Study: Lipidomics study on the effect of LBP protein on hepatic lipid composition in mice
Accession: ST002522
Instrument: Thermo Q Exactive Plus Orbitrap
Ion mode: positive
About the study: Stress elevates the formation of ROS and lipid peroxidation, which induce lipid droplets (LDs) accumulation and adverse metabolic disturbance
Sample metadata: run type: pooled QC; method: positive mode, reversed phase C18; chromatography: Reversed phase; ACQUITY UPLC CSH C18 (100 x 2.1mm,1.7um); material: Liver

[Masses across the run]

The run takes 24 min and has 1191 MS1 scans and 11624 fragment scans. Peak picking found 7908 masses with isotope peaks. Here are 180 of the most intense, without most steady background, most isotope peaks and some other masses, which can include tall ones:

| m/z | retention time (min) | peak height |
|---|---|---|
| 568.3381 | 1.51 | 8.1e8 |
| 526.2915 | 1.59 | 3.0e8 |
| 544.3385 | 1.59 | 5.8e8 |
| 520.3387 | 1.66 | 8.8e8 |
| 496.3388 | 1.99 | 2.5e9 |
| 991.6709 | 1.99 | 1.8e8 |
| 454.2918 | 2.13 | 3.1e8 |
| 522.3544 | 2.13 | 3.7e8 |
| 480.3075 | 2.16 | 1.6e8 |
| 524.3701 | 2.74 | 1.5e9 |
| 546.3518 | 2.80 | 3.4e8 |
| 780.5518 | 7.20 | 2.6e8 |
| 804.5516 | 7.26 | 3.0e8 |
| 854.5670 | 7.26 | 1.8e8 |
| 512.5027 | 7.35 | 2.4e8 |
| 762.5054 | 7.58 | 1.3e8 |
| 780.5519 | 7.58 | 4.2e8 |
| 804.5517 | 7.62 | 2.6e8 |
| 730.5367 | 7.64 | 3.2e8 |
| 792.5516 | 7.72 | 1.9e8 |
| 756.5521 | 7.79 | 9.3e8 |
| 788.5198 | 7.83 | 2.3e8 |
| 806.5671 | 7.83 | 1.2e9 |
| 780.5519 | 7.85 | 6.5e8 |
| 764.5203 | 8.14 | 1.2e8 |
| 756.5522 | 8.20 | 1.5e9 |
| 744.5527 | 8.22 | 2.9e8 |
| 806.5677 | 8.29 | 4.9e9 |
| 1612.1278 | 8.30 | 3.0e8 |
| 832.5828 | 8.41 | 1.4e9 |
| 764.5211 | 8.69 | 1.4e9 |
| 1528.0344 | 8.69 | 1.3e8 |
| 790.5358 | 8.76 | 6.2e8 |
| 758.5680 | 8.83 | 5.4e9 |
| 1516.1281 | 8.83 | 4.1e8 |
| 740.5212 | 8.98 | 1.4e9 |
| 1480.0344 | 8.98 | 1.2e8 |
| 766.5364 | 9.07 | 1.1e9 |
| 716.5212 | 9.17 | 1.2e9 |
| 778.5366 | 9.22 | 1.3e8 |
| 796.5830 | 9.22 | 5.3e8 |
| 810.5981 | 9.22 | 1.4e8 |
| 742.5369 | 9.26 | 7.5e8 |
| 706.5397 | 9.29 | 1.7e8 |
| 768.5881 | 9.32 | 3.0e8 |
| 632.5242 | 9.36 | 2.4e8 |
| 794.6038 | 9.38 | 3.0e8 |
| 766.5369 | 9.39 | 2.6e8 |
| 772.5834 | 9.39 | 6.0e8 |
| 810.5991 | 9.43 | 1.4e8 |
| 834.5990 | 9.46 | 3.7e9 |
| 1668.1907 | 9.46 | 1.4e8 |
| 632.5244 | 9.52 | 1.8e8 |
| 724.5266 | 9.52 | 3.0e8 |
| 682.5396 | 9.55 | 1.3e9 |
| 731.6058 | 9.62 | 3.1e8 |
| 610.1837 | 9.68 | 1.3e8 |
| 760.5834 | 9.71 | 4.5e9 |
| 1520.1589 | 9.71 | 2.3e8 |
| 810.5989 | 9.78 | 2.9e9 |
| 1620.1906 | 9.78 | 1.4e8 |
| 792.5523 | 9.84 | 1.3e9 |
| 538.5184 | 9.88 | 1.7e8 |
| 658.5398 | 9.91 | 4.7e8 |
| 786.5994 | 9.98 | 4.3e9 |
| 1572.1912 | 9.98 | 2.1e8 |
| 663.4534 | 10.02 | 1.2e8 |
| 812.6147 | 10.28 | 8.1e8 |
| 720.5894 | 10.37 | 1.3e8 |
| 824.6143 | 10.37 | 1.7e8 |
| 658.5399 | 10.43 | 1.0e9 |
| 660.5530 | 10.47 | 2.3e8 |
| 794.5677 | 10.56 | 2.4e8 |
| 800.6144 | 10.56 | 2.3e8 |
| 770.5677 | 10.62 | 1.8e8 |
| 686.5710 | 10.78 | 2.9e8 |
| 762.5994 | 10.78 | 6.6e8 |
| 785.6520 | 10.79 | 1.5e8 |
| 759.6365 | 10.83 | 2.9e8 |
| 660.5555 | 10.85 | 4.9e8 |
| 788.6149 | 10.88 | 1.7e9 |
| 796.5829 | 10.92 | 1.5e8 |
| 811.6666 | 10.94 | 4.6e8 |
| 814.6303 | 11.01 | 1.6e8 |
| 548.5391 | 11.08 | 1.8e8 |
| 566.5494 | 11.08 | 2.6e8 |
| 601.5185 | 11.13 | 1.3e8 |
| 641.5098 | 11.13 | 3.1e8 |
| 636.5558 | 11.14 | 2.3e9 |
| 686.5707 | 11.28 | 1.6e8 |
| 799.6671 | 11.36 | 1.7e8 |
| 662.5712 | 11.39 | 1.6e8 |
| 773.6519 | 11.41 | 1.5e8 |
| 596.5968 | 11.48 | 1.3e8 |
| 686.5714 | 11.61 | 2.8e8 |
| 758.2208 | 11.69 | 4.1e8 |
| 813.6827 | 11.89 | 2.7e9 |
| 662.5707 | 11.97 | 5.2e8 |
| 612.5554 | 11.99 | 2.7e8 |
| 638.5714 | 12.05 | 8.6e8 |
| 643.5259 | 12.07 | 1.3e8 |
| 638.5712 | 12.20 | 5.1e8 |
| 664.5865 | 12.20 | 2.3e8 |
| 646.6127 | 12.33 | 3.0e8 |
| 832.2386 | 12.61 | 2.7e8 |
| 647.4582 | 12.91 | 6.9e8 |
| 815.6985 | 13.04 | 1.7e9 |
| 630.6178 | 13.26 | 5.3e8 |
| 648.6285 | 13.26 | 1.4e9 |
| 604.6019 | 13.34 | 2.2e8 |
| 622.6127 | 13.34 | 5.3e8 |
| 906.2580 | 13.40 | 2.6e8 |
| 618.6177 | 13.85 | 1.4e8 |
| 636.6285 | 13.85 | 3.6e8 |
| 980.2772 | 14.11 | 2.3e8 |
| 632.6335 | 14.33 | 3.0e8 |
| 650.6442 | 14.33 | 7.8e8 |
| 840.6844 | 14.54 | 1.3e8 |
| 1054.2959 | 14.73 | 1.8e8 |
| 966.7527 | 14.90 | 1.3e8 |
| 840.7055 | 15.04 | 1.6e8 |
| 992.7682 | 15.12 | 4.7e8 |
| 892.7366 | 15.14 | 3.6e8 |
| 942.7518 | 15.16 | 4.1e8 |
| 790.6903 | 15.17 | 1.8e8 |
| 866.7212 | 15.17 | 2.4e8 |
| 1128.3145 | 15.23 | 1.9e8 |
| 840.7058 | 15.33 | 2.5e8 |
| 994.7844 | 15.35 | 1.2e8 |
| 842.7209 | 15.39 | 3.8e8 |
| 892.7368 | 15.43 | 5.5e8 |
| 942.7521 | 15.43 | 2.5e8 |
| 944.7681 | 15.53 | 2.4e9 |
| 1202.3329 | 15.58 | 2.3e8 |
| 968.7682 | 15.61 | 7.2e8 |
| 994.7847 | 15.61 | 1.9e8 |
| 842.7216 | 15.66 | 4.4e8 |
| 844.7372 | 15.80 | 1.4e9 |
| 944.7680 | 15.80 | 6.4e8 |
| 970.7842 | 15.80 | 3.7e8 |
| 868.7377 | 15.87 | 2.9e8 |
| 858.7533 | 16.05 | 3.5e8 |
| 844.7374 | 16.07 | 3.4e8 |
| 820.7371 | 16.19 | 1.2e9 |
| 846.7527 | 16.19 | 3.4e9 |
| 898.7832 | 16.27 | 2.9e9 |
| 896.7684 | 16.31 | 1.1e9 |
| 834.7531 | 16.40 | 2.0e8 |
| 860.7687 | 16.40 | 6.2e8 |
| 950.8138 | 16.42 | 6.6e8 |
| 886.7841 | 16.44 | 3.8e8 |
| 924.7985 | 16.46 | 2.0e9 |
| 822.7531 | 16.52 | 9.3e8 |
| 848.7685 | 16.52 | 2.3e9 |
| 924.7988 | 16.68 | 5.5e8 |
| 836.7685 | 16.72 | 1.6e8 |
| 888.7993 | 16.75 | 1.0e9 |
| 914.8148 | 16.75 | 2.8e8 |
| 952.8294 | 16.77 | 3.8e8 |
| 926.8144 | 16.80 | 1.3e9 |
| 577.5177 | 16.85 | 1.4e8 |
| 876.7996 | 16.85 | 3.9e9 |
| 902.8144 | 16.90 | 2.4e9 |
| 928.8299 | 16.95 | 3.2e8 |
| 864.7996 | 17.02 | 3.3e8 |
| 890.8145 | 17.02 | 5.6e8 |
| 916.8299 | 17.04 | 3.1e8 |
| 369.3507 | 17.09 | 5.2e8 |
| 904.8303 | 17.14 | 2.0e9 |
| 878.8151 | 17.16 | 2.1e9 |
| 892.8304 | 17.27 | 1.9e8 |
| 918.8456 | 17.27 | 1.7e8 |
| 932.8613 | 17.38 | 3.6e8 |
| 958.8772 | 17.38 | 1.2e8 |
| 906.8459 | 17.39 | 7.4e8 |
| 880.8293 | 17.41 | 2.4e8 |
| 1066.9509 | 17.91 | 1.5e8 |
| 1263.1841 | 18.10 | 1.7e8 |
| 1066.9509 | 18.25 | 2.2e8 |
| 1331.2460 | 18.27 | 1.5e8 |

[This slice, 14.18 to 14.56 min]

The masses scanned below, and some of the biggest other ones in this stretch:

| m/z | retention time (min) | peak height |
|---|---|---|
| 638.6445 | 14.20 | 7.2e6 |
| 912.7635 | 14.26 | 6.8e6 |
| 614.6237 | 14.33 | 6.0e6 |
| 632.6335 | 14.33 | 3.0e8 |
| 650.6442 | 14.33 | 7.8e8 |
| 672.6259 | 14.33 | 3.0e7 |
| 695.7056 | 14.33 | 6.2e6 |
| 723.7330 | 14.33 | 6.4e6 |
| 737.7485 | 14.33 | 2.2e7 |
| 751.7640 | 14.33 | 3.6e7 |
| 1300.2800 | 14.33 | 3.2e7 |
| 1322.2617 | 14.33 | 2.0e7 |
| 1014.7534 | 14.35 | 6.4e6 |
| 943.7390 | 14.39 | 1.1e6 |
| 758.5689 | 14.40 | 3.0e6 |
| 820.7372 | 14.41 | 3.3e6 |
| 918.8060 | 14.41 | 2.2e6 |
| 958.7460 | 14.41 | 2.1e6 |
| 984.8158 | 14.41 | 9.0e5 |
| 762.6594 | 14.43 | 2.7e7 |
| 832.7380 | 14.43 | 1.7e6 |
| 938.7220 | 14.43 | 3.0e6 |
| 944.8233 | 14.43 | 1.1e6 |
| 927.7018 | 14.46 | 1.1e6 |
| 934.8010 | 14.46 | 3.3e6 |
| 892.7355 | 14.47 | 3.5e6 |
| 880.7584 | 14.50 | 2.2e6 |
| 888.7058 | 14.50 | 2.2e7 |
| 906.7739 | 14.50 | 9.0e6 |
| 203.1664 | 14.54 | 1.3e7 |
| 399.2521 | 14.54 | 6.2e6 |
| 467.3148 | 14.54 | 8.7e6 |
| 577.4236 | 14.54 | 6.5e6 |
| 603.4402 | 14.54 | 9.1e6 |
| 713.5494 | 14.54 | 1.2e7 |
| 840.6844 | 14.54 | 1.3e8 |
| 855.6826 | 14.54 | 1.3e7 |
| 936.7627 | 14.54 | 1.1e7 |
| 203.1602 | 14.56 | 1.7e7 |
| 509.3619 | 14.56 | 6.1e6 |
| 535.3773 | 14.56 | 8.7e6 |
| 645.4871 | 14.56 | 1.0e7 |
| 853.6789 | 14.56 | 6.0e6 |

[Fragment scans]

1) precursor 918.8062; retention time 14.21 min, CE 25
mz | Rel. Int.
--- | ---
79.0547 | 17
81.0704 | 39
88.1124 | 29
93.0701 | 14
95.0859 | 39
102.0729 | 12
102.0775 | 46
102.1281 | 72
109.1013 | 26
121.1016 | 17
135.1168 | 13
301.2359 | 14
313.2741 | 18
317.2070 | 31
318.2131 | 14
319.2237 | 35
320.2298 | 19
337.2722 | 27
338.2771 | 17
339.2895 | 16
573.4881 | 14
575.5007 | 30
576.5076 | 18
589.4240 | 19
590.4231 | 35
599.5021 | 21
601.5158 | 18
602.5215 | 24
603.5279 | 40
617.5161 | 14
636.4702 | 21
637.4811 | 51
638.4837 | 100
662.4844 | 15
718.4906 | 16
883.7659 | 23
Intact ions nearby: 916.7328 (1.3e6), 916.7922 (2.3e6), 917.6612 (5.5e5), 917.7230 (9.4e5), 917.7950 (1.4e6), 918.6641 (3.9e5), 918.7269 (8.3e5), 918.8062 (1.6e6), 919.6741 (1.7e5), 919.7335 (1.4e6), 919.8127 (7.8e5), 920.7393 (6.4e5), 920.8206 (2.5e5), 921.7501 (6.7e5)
Fragments with one fitting formula: 135.1168 C10H15+, 121.1016 C9H13+, 109.1013 C8H13+, 102.1281 C6H16N+, 95.0859 C7H11+, 93.0701 C7H9+, 88.1124 C5H14N+, 81.0704 C6H9+, 79.0547 C6H7+. No formula scored well. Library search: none.

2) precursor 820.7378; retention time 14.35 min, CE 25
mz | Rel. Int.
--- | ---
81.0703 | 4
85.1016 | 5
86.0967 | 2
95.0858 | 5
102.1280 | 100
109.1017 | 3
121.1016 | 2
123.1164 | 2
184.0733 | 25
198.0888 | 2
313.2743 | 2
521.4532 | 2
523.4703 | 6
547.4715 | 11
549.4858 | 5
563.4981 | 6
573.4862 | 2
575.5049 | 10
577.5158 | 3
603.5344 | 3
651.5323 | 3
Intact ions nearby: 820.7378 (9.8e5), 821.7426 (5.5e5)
Composition C51H98NO6+; not identified further. Estimated probability 0.92. Class: Glycerolipids.
Peaks:
m/z 85.1016 C6H13+
m/z 95.0858 C7H11+
m/z 547.4715 C35H63O4+
m/z 575.5049 C37H67O4+

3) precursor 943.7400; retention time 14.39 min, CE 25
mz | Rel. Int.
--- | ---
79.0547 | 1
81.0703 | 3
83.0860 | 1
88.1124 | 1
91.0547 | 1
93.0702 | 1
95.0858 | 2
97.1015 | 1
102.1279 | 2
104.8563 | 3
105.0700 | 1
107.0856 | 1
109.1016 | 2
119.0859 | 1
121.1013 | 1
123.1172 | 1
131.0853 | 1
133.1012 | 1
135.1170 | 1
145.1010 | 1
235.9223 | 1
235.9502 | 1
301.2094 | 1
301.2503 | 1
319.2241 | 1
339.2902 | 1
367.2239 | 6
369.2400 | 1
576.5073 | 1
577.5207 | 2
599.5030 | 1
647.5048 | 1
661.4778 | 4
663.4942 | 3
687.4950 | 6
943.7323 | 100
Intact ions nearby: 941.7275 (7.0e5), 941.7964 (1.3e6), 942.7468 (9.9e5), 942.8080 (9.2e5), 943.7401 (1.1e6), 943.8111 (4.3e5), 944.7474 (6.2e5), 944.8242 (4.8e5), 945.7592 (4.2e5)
Fragments with one fitting formula: 145.1010 C11H13+, 135.1170 C10H15+, 133.1012 C10H13+, 131.0853 C10H11+, 123.1172 C9H15+, 121.1013 C9H13+, 119.0859 C9H11+, 109.1016 C8H13+, 107.0856 C8H11+, 105.0700 C8H9+, 102.1279 C6H16N+, 97.1015 C7H13+, 95.0858 C7H11+, 93.0702 C7H9+, 91.0547 C7H7+, 88.1124 C5H14N+, 83.0860 C6H11+, 81.0703 C6H9+, 79.0547 C6H7+. No formula scored well. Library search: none.

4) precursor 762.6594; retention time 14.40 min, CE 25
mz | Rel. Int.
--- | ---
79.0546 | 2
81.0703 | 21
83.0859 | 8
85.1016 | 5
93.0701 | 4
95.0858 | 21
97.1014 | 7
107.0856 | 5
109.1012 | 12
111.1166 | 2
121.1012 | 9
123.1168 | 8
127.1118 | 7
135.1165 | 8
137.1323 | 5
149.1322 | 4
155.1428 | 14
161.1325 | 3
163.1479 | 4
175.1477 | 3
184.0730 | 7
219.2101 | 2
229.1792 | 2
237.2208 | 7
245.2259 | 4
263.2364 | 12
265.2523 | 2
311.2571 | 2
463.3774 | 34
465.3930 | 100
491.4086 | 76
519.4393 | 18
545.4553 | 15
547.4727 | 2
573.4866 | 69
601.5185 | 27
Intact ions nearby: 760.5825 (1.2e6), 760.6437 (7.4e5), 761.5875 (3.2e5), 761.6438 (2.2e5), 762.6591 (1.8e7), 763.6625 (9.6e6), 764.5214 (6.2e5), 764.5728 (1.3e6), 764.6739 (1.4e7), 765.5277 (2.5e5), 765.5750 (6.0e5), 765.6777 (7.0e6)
Lipid: TG 44:3 (C47H84O6, [M+NH4]+).
Peaks:
m/z 81.0703 C6H9+
m/z 83.0859 C6H11+
m/z 85.1016 C6H13+
m/z 93.0701 C7H9+
m/z 95.0858 C7H11+
m/z 97.1014 C7H13+
m/z 107.0856 C8H11+
m/z 109.1012 C8H13+
m/z 121.1012 C9H13+
m/z 123.1168 C9H15+
m/z 127.1118 C8H15O+
m/z 135.1165 C10H15+
m/z 137.1323 C10H17+
m/z 149.1322 C11H17+
m/z 155.1428 C10H19O+
m/z 237.2208 C16H29O+
m/z 263.2364 C18H31O+
m/z 463.3774 C29H51O4+
m/z 465.3930 C29H53O4+
m/z 491.4086 C31H55O4+
m/z 545.4553 C35H61O4+
m/z 573.4866 C37H65O4+
m/z 601.5185 C39H69O4+

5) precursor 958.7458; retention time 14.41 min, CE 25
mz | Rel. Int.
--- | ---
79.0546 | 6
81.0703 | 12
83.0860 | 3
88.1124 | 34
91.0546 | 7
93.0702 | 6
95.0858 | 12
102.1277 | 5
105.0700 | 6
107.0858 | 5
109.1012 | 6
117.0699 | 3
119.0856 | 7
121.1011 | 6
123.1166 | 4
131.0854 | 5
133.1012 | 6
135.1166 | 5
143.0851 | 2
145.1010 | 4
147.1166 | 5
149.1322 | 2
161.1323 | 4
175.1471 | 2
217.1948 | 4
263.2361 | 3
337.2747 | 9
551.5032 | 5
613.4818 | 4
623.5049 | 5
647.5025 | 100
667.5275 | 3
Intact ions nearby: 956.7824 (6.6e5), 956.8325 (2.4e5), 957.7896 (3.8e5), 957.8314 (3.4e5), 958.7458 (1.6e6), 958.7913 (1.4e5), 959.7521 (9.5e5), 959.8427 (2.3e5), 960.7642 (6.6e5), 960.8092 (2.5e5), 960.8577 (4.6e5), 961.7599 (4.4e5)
Fragments with one fitting formula: 133.1012 C10H13+, 121.1011 C9H13+, 119.0856 C9H11+, 109.1012 C8H13+, 107.0858 C8H11+, 105.0700 C8H9+, 102.1277 C6H16N+, 95.0858 C7H11+, 93.0702 C7H9+, 91.0546 C7H7+, 88.1124 C5H14N+, 81.0703 C6H9+, 79.0546 C6H7+. No formula scored well. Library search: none.

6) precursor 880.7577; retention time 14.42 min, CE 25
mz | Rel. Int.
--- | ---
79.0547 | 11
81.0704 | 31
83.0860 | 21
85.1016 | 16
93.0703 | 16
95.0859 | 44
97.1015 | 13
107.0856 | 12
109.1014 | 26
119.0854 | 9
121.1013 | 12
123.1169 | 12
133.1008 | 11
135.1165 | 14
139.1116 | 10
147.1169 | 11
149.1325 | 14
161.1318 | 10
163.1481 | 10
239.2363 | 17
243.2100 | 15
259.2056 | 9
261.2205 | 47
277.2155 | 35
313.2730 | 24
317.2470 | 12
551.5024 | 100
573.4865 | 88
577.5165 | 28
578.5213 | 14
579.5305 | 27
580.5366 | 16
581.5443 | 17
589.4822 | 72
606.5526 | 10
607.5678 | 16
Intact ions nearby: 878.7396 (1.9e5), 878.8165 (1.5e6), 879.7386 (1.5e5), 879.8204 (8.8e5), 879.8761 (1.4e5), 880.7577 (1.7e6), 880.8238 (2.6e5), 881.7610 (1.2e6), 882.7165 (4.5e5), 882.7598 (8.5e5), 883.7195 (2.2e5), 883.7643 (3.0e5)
Best ion formula, uncertain: C53H102NO8+. The call may need more than this one scan.

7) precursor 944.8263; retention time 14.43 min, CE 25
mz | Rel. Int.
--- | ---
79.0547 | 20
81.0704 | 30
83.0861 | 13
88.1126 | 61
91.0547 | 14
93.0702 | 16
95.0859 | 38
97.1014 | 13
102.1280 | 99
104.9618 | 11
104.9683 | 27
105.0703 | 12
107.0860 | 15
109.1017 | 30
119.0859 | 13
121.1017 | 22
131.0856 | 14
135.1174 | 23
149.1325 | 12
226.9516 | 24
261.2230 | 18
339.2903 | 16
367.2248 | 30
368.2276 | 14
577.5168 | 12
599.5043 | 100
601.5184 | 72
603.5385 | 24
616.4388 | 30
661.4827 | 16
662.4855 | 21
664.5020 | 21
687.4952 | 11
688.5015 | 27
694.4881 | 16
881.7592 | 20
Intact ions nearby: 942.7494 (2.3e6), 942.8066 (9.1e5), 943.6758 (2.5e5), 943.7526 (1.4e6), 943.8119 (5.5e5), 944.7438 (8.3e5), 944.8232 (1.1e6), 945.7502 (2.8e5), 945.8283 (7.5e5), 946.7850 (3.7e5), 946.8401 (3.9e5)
Fragments with one fitting formula: 149.1325 C11H17+, 135.1174 C10H15+, 131.0856 C10H11+, 121.1017 C9H13+, 119.0859 C9H11+, 109.1017 C8H13+, 107.0860 C8H11+, 105.0703 C8H9+, 102.1280 C6H16N+, 97.1014 C7H13+, 95.0859 C7H11+, 93.0702 C7H9+, 91.0547 C7H7+, 88.1126 C5H14N+, 83.0861 C6H11+, 81.0704 C6H9+, 79.0547 C6H7+. No formula scored well. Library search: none.

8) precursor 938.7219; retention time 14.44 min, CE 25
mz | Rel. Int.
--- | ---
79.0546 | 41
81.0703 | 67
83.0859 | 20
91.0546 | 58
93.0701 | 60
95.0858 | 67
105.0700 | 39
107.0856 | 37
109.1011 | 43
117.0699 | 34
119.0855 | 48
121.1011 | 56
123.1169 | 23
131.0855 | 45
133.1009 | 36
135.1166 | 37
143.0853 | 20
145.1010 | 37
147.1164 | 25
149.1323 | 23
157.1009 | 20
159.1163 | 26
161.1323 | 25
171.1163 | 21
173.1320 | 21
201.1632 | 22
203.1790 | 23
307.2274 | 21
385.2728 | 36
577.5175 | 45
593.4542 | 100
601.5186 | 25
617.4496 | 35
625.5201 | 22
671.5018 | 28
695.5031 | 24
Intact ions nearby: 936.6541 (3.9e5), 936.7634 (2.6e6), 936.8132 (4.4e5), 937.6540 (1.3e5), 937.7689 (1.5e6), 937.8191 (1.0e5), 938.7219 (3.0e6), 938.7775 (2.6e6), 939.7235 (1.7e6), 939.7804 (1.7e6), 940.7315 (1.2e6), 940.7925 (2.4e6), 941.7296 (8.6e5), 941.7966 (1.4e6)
Composition C61H96NO6+; not identified further. Estimated probability 1.00. Class: Glycerolipids.
Peaks:
m/z 79.0546 C6H7+
m/z 81.0703 C6H9+
m/z 83.0859 C6H11+
m/z 91.0546 C7H7+
m/z 93.0701 C7H9+
m/z 95.0858 C7H11+
m/z 105.0700 C8H9+
m/z 107.0856 C8H11+
m/z 109.1011 C8H13+
m/z 117.0699 C9H9+
m/z 119.0855 C9H11+
m/z 121.1011 C9H13+
m/z 123.1169 C9H15+
m/z 131.0855 C10H11+
m/z 133.1009 C10H13+
m/z 135.1166 C10H15+
m/z 143.0853 C11H11+
m/z 145.1010 C11H13+
m/z 147.1164 C11H15+
m/z 149.1323 C11H17+
m/z 157.1009 C12H13+
m/z 159.1163 C12H15+
m/z 161.1323 C12H17+
m/z 171.1163 C13H15+
m/z 173.1320 C13H17+
m/z 201.1632 C15H21+
m/z 203.1790 C15H23+
m/z 307.2274 C19H31O3+
m/z 601.5186 C39H69O4+
m/z 625.5201 C41H69O4+
m/z 671.5018 C45H67O4+
m/z 695.5031 C47H67O4+

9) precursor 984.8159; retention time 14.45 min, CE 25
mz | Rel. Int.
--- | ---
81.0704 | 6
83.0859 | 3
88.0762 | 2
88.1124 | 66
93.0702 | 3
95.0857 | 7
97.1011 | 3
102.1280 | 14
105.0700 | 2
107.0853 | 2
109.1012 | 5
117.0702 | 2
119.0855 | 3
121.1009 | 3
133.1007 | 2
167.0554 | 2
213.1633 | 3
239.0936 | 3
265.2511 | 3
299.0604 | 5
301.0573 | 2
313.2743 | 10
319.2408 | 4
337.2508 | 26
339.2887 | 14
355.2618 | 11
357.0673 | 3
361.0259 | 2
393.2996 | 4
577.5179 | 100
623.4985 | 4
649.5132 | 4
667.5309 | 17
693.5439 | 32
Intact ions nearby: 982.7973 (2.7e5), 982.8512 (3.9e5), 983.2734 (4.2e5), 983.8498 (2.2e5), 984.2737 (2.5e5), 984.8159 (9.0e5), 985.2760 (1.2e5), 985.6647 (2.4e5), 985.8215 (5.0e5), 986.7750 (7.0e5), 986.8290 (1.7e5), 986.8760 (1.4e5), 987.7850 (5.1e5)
Fragments with one fitting formula: 109.1012 C8H13+, 102.1280 C6H16N+, 95.0857 C7H11+, 88.1124 C5H14N+, 81.0704 C6H9+. No formula scored well. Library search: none.

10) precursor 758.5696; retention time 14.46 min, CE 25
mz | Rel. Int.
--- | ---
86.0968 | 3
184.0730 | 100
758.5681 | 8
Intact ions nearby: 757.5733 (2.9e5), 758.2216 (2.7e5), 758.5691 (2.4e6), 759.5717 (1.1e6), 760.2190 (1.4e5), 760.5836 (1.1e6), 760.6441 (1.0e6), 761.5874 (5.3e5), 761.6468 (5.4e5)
[M+H]+ of PC 34:2, C42H80NO8P. Estimated probability 0.99.
Peaks:
m/z 184.0730 C5H15NO4P+
m/z 758.5681 C42H81NO8P+ precursor

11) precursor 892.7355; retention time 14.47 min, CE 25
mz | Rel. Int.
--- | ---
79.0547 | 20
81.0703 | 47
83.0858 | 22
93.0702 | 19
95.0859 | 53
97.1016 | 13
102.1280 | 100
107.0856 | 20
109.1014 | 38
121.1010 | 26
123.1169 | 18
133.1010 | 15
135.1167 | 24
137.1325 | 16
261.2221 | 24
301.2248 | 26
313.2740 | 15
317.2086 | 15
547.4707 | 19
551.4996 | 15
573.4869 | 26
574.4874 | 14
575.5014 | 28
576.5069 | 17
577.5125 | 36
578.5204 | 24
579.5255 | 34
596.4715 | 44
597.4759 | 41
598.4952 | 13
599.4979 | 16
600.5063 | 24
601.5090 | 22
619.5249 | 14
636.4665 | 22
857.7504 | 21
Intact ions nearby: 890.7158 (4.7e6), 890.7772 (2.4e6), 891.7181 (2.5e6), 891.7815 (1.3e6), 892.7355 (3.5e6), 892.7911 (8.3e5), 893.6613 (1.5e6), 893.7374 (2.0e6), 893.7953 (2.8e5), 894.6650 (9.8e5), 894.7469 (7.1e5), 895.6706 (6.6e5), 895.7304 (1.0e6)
Best ion formula, uncertain: C57H98NO6+. A better scan would help confirm this. Estimated probability 0.78.
Peaks:
m/z 79.0547 C6H7+
m/z 81.0703 C6H9+
m/z 83.0858 C6H11+
m/z 93.0702 C7H9+
m/z 95.0859 C7H11+
m/z 97.1016 C7H13+
m/z 102.1280 C6H16N+
m/z 107.0856 C8H11+
m/z 109.1014 C8H13+
m/z 121.1010 C9H13+
m/z 123.1169 C9H15+
m/z 133.1010 C10H13+
m/z 135.1167 C10H15+
m/z 137.1325 C10H17+
m/z 261.2221 C18H29O+
m/z 313.2740 C19H37O3+
m/z 573.4869 C37H65O4+
m/z 597.4759 C38H63NO4+•
m/z 598.4952 C39H66O4+•
m/z 601.5090 C38H67NO4+•
m/z 636.4665 C40H62NO5+

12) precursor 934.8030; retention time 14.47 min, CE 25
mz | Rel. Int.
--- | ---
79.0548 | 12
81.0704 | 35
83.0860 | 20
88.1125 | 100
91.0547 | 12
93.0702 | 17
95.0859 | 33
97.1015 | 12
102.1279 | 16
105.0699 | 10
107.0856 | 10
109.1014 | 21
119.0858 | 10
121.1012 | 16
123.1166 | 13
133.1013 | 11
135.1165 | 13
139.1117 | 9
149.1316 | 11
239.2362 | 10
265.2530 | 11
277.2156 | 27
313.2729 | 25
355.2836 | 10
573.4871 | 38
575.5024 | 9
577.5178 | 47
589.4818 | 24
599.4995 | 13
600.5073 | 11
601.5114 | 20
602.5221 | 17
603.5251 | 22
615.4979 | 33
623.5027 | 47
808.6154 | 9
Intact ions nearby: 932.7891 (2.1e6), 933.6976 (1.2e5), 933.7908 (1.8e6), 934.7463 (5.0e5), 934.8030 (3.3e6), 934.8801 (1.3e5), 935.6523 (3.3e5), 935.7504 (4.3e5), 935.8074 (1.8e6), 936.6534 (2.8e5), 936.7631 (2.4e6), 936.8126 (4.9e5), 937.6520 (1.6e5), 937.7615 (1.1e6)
Fragments with one fitting formula: 135.1165 C10H15+, 133.1013 C10H13+, 123.1166 C9H15+, 121.1012 C9H13+, 119.0858 C9H11+, 109.1014 C8H13+, 107.0856 C8H11+, 105.0699 C8H9+, 102.1279 C6H16N+, 97.1015 C7H13+, 95.0859 C7H11+, 93.0702 C7H9+, 91.0547 C7H7+, 88.1125 C5H14N+, 83.0860 C6H11+, 81.0704 C6H9+, 79.0548 C6H7+. No formula scored well. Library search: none.

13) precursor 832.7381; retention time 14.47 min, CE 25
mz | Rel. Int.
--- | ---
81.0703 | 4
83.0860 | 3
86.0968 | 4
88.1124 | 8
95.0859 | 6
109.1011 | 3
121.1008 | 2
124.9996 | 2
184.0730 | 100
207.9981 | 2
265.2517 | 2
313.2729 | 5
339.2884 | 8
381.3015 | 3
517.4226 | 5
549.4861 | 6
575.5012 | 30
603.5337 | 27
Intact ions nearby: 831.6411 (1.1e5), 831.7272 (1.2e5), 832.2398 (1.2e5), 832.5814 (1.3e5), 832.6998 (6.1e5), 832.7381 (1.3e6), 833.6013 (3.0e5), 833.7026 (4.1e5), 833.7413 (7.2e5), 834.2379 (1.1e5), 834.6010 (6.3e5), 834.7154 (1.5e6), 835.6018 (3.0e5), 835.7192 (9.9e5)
[M+NH4]+ of TG 49:3, C52H94O6 (rule-based lipid annotation).
Peaks:
m/z 81.0703 C6H9+
m/z 88.1124 C5H14N+
m/z 95.0859 C7H11+
m/z 603.5337 C39H71O4+

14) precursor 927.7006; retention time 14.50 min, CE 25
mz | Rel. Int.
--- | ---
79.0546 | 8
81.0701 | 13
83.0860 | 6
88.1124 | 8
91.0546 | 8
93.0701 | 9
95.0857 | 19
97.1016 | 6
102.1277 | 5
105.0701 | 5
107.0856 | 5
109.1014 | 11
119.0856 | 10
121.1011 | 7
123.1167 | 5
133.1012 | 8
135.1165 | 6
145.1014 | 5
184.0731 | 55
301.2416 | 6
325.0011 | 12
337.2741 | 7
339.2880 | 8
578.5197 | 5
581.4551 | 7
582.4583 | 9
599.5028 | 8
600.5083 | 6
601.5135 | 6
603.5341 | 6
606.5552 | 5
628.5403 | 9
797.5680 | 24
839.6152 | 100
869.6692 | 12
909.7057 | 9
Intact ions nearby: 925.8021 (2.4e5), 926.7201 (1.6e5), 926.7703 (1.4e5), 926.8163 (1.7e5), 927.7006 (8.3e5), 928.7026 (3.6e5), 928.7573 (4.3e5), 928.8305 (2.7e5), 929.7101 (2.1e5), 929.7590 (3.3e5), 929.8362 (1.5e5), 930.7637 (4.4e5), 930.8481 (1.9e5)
Fragments with one fitting formula: 145.1014 C11H13+, 135.1165 C10H15+, 133.1012 C10H13+, 123.1167 C9H15+, 121.1011 C9H13+, 119.0856 C9H11+, 109.1014 C8H13+, 107.0856 C8H11+, 105.0701 C8H9+, 102.1277 C6H16N+, 97.1016 C7H13+, 95.0857 C7H11+, 93.0701 C7H9+, 91.0546 C7H7+, 88.1124 C5H14N+, 83.0860 C6H11+, 81.0701 C6H9+, 79.0546 C6H7+. No formula scored well. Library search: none.

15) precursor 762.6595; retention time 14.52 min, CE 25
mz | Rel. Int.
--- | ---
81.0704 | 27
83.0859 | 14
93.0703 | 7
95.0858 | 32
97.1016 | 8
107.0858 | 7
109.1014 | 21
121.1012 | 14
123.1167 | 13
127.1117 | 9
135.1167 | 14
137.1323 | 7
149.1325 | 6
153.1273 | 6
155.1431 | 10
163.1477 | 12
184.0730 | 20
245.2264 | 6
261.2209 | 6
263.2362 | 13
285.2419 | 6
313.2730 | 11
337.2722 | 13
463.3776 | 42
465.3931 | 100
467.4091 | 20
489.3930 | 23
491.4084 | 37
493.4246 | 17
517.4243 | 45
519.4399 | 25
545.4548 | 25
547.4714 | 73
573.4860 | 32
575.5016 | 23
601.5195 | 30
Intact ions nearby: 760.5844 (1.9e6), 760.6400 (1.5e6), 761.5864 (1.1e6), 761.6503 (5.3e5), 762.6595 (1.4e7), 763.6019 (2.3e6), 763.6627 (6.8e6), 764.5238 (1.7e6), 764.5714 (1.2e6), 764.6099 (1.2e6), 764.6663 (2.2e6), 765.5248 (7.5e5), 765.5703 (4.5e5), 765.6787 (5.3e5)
Lipid: TG 44:3 (C47H84O6, [M+NH4]+).
Peaks:
m/z 81.0704 C6H9+
m/z 83.0859 C6H11+
m/z 93.0703 C7H9+
m/z 95.0858 C7H11+
m/z 97.1016 C7H13+
m/z 107.0858 C8H11+
m/z 109.1014 C8H13+
m/z 121.1012 C9H13+
m/z 123.1167 C9H15+
m/z 127.1117 C8H15O+
m/z 135.1167 C10H15+
m/z 137.1323 C10H17+
m/z 149.1325 C11H17+
m/z 153.1273 C10H17O+
m/z 155.1431 C10H19O+
m/z 163.1477 C12H19+
m/z 245.2264 C18H29+
m/z 261.2209 C18H29O+
m/z 285.2419 C17H33O3+
m/z 463.3776 C29H51O4+
m/z 465.3931 C29H53O4+
m/z 467.4091 C29H55O4+
m/z 489.3930 C31H53O4+
m/z 491.4084 C31H55O4+
m/z 493.4246 C31H57O4+
m/z 517.4243 C33H57O4+
m/z 519.4399 C33H59O4+
m/z 547.4714 C35H63O4+
m/z 601.5195 C39H69O4+

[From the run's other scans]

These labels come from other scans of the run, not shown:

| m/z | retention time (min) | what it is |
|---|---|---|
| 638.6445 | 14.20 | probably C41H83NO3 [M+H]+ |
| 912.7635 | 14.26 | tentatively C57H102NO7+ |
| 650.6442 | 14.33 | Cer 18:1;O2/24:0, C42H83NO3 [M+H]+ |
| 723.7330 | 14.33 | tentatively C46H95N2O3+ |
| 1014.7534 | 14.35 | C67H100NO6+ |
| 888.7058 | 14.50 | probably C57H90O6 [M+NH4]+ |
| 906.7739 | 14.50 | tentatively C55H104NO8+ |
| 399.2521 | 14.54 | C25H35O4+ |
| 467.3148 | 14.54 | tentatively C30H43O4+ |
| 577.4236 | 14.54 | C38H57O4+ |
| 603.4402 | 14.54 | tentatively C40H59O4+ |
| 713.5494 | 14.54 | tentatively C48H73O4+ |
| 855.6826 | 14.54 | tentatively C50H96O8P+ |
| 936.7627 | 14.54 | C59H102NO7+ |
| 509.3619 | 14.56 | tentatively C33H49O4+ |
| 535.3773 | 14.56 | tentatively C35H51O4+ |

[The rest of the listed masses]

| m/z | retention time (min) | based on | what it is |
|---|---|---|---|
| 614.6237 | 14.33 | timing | probably [M+H-2H2O]+ of the molecule that gives 650.6442 (Cer 18:1;O2/24:0) |
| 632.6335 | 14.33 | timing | probably [M+H-H2O]+ of the molecule that gives 650.6442 (Cer 18:1;O2/24:0) |
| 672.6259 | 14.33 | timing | probably [M+Na]+ of the molecule that gives 650.6442 (Cer 18:1;O2/24:0) |
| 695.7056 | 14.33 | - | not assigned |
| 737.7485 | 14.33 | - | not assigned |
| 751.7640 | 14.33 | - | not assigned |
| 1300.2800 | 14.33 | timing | probably [2M+H]+ of the molecule that gives 650.6442 (Cer 18:1;O2/24:0) |
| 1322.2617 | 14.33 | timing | probably [2M+Na]+ of the molecule that gives 650.6442 (Cer 18:1;O2/24:0) |
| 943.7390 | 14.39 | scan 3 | not assigned |
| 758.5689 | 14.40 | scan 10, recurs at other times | PC 34:2, C42H80NO8P [M+H]+ (perhaps background, or a peak's tail) |
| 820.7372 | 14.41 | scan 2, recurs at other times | C51H98NO6+ (perhaps background, or a peak's tail) |
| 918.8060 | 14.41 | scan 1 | not assigned |
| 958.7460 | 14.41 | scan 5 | not assigned |
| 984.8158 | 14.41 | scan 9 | not assigned |
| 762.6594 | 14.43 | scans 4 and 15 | TG 44:3, C47H84O6 [M+NH4]+ |
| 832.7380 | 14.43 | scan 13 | TG 49:3, C52H94O6 [M+NH4]+ |
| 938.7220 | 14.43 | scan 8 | C61H96NO6+ |
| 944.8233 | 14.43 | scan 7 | not assigned |
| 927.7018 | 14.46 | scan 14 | not assigned |
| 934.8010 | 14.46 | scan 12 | not assigned |
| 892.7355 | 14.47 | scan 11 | tentatively C57H98NO6+ |
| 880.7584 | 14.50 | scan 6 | tentatively C53H102NO8+ |
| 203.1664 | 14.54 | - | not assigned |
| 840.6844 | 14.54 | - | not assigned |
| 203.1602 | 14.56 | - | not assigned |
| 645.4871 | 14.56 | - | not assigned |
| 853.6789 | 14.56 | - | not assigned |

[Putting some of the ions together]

- At 14.33 min, 6 masses probably come from one molecule, Cer 18:1;O2/24:0 (C42H83NO3): 650.6442 [M+H]+, 672.6259 [M+Na]+, 632.6335 [M+H-H2O]+, 614.6237 [M+H-2H2O]+, 1300.2800 [2M+H]+ and 1322.2617 [2M+Na]+.